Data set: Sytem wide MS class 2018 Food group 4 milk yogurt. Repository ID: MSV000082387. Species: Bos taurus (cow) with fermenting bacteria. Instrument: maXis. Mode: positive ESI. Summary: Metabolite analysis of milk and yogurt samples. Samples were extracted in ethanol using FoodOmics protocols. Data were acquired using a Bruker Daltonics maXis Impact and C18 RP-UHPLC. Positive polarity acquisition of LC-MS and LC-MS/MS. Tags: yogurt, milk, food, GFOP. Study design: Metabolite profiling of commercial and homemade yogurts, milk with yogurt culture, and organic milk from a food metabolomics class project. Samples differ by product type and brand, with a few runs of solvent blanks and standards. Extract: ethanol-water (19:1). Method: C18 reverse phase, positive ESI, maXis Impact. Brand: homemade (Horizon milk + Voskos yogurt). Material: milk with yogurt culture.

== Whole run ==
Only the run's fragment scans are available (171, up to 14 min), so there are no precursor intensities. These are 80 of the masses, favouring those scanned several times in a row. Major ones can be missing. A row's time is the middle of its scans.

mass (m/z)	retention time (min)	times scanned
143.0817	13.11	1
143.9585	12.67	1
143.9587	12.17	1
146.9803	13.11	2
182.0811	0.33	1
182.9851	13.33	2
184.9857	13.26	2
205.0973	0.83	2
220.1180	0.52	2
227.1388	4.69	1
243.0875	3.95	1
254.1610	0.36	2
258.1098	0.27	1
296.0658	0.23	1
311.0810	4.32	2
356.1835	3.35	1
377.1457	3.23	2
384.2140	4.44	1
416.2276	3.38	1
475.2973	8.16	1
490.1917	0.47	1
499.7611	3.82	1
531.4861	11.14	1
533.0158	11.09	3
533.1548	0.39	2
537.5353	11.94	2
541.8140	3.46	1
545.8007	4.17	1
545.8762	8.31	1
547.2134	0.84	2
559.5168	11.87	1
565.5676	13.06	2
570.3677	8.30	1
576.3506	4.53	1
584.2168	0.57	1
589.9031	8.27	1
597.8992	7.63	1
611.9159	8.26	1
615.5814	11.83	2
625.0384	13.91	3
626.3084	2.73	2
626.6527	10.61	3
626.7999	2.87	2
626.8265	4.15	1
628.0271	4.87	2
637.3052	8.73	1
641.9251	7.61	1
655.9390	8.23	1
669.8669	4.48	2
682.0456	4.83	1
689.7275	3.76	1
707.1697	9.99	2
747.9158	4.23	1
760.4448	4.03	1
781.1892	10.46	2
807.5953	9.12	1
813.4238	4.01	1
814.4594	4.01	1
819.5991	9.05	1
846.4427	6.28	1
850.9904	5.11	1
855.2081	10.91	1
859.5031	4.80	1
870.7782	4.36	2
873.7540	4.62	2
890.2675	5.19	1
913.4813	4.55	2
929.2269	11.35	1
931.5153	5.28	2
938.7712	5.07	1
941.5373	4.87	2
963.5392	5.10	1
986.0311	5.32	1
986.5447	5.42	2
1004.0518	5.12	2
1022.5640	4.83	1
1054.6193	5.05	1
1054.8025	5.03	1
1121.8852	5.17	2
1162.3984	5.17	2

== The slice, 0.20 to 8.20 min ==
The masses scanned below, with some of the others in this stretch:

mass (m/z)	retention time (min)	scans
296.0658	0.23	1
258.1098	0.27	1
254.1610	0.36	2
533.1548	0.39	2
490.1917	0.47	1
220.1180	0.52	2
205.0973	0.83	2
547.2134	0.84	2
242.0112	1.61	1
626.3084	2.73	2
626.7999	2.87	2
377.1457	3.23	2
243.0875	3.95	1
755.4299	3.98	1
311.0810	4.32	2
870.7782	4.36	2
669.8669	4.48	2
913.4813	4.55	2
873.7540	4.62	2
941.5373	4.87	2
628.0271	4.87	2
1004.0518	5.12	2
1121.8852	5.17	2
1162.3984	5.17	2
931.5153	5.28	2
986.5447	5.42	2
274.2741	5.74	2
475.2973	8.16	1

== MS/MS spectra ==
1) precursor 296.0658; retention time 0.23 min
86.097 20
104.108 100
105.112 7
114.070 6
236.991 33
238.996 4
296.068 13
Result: Glycero-3-phosphocholine, C[N+](C)(C)CCOP(=O)([O-])OCC(O)CO; C8H20NO6P, [M+K]+. No standard was run. Confidence 0.95. Class: Glycerophospholipids.
Chance of each structure for C8H20NO6P [M+K]+:
- 95% Glycero-3-phosphocholine, C[N+](C)(C)CCOP(=O)([O-])OCC(O)CO
- 5% not listed
Peak formulas, by exact mass:
- 296.068 = precursor
- 104.108 = C5H14NO+ choline
- 86.097 = C5H12N+

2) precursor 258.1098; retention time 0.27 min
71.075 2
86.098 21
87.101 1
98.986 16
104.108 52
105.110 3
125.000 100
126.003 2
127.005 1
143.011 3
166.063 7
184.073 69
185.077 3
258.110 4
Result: Appears at about the same time as scan 1, and the two masses fit one molecule, C8H20NO6P, as [M+K]+ there and [M+H]+ here. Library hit: Glycero-3-phosphocholine; C8H20NO6P; [M+H]+; C[N+](C)(C)CCOP(=O)([O-])OCC(O)CO. Alternative with the same formula: LPE O-3:0 (CCCOCC(O)COP(=O)(O)OCCN). Class: Lipids and lipid-like molecules / Glycerophospholipids.
Peak formulas, by exact mass:
- 258.110 = precursor
- 184.073 = C5H15NO4P+ (C3H6O2 lost)
- 166.063 = C5H13NO3P+ (C3H8O3 lost)
- 125.000 = C2H6O4P+
- 104.108 = C5H14NO+

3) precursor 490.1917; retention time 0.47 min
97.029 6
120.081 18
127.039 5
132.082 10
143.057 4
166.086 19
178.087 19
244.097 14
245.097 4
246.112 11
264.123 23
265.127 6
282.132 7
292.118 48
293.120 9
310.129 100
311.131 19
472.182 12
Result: Ion C21H32NO12+, likely [M+H]+ of C21H31NO12; structure open. Confidence 0.99.
Chance of each structure for C21H31NO12 [M+H]+:
- 24% O=C(O)C(Cc1ccccc1)NCC1(O)OCC(O)C(OC2OC(CO)C(O)C(O)C2O)C1O
- 6% O=C(O)C(Cc1ccccc1)NCC1(O)OC(CO)C(OC2OC(CO)C(O)C(O)C2O)C1O (in silico)
- 70% not listed
Peak formulas, by exact mass:
- 472.182 = C21H30NO11+ (H2O lost)
- 310.129 = C15H20NO6+
- 292.118 = C15H18NO5+
- 264.123 = C14H18NO4+
- 246.112 = C14H16NO3+
- 244.097 = C14H14NO3+
- 178.087 = C10H12NO2+
- 166.086 = C9H12NO2+
- 132.082 = C9H10N+
- 127.039 = C6H7O3+
- 120.081 = C8H10N+
- 97.029 = C5H5O2+

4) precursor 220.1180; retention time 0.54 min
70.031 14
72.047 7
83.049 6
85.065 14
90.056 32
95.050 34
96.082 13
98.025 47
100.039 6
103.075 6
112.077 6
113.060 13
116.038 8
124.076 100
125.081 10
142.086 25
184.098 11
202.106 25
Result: pantothenic acid, CC(C)(CO)C(O)C(=O)NCCC(=O)O; C9H17NO5, [M+H]+. No standard was run. Confidence 0.94. Class: Organooxygen compounds.
Chance of each structure for C9H17NO5 [M+H]+:
- 94% pantothenic acid, CC(C)(CO)C(O)C(=O)NCCC(=O)O
- 6% not listed
Peak formulas, by exact mass:
- 184.098 = C9H14NO3+ (2 H2O lost)
- 142.086 = C7H12NO2+ (C2H6O3 lost)
- 124.076 = C7H10NO+
- 113.060 = C6H9O2+
- 112.077 = C6H10NO+
- 103.075 = C5H11O2+
- 100.039 = C4H6NO2+
- 96.082 = C6H10N+
- 90.056 = C3H8NO2+
- 85.065 = C5H9O+
- 83.049 = C5H7O+

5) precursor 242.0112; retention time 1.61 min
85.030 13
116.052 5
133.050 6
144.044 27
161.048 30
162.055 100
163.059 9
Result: Ion C9H8NO5S+, likely [M+H]+ of C9H7NO5S; structure open. Confidence 0.98.
Chance of each structure for C9H7NO5S [M+H]+:
- 24% (2-oxo-1H-quinolin-8-yl) hydrogen sulfate, O=c1ccc2cccc(OS(=O)(=O)O)c2[nH]1
- 10% (8-hydroxyquinolin-5-yl) hydrogen sulfate, O=S(=O)(O)Oc1ccc(O)c2ncccc12
- 3% 2,8-Quinolinediol 2-sulfate, O=S(=O)(O)Oc1ccc2cccc(O)c2n1
- 63% not listed
Peak formulas, by exact mass:
- 162.055 = C9H8NO2+ (SO3 lost)
- 161.048 = C9H7NO2+•
- 144.044 = C9H6NO+ (H2O4S lost)

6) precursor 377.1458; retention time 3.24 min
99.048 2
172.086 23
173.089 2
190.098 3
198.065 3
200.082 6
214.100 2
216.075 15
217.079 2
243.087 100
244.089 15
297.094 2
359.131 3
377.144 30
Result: Level 2: Riboflavin | C17H20N4O6 | [M+H]+ | Cc1cc2nc3c(=O)[nH]c(=O)nc-3n(CC(O)C(O)C(O)CO)c2cc1C Regioisomers cannot be ruled out by MS2.
Peak formulas, by exact mass:
- 377.144 = precursor
- 243.087 = C11H15O6+
- 216.075 = C8H12N2O5+•
- 200.082 = C11H10N3O+
- 190.098 = C10H12N3O+

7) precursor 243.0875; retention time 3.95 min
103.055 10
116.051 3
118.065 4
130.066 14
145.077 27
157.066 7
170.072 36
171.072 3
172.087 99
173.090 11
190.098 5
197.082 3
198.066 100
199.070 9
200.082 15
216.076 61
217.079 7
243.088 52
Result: [M+H]+, C12H10N4O2, Cc1cc2nc3[nH]c(=O)[nH]c(=O)c3nc2cc1C, lumichrome [level 2].
Peak formulas, by exact mass:
- 243.088 = precursor
- 200.082 = C11H10N3O+ (HNCO lost)
- 198.066 = C11H8N3O+ (CH3NO lost)
- 197.082 = C11H9N4+ (CH2O2 lost)
- 172.087 = C10H10N3+ (C2HNO2 lost)
- 170.072 = C10H8N3+ (C2H3NO2 lost)
- 145.077 = C9H9N2+ (C3H2N2O2 lost)
- 130.066 = C9H8N+
- 118.065 = C8H8N+
- 103.055 = C8H7+

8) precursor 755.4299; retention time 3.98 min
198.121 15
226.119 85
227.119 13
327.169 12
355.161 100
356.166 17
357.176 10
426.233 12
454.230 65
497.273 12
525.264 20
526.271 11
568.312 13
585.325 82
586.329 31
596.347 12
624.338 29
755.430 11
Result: Ion C34H59N8O11+, likely [M+H]+ of C34H58N8O11; structure open. Confidence 0.90.
Peak formulas, by exact mass:
- 755.430 = precursor
- 525.264 = C18H37N8O10+
- 327.169 = C15H19N8O+
- 227.119 = C14H15N2O+
- 226.119 = C10H16N3O3+

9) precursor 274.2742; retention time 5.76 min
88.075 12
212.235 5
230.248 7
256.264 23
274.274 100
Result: Ion C16H36NO2+, likely [M+H]+ of C16H35NO2; structure open. Confidence 0.96.
Chance of each structure for C16H35NO2 [M+H]+:
- 38% Lauryldiethanolamine, CCCCCCCCCCCCN(CCO)CCO
- 62% not listed
Peak formulas, by exact mass:
- 274.274 = precursor
- 256.264 = C16H34NO+ (H2O lost)
- 230.248 = C14H32NO+ (C2H4O lost)
- 88.075 = C4H10NO+

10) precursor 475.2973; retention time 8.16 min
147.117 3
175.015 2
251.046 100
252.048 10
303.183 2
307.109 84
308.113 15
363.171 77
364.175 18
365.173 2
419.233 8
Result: Ion C28H44O4P+, likely [M+H]+ of C28H43O4P; structure open. Confidence 0.90. Class: Organic phosphoric acids and derivatives.
Peak formulas, by exact mass:
- 363.171 = C20H28O4P+
- 307.109 = C16H20O4P+
- 251.046 = C12H12O4P+

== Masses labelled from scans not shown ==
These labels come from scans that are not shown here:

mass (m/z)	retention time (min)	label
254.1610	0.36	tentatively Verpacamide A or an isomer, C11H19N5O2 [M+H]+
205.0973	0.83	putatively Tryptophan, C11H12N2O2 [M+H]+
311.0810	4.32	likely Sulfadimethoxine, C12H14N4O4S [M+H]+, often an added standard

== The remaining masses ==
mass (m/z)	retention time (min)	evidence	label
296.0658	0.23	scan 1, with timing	probably [M+K]+ of the molecule that gives 258.1098 (putatively Glycero-3-phosphocholine or an isomer)
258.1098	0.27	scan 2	putatively Glycero-3-phosphocholine or an isomer, C8H20NO6P [M+H]+
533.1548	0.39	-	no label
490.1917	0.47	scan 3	probably C21H31NO12 [M+H]+
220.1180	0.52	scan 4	pantothenic acid, C9H17NO5 [M+H]+
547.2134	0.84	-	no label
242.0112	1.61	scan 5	probably C9H7NO5S [M+H]+
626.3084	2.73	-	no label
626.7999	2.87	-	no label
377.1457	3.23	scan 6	putatively Riboflavin, C17H20N4O6 [M+H]+
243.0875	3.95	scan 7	putatively lumichrome, C12H10N4O2 [M+H]+
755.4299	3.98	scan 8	probably C34H58N8O11 [M+H]+
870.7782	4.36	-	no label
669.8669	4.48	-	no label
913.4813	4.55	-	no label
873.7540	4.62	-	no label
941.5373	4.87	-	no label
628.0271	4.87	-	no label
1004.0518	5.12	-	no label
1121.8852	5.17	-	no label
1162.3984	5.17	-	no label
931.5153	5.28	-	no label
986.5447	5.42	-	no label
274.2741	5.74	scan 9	probably C16H35NO2 [M+H]+
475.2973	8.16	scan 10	probably C28H43O4P [M+H]+

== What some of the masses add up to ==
- At 0.27 min, 2 masses probably come from one molecule, putatively Glycero-3-phosphocholine or an isomer (C8H20NO6P): 258.1098 [M+H]+ and 296.0658 [M+K]+.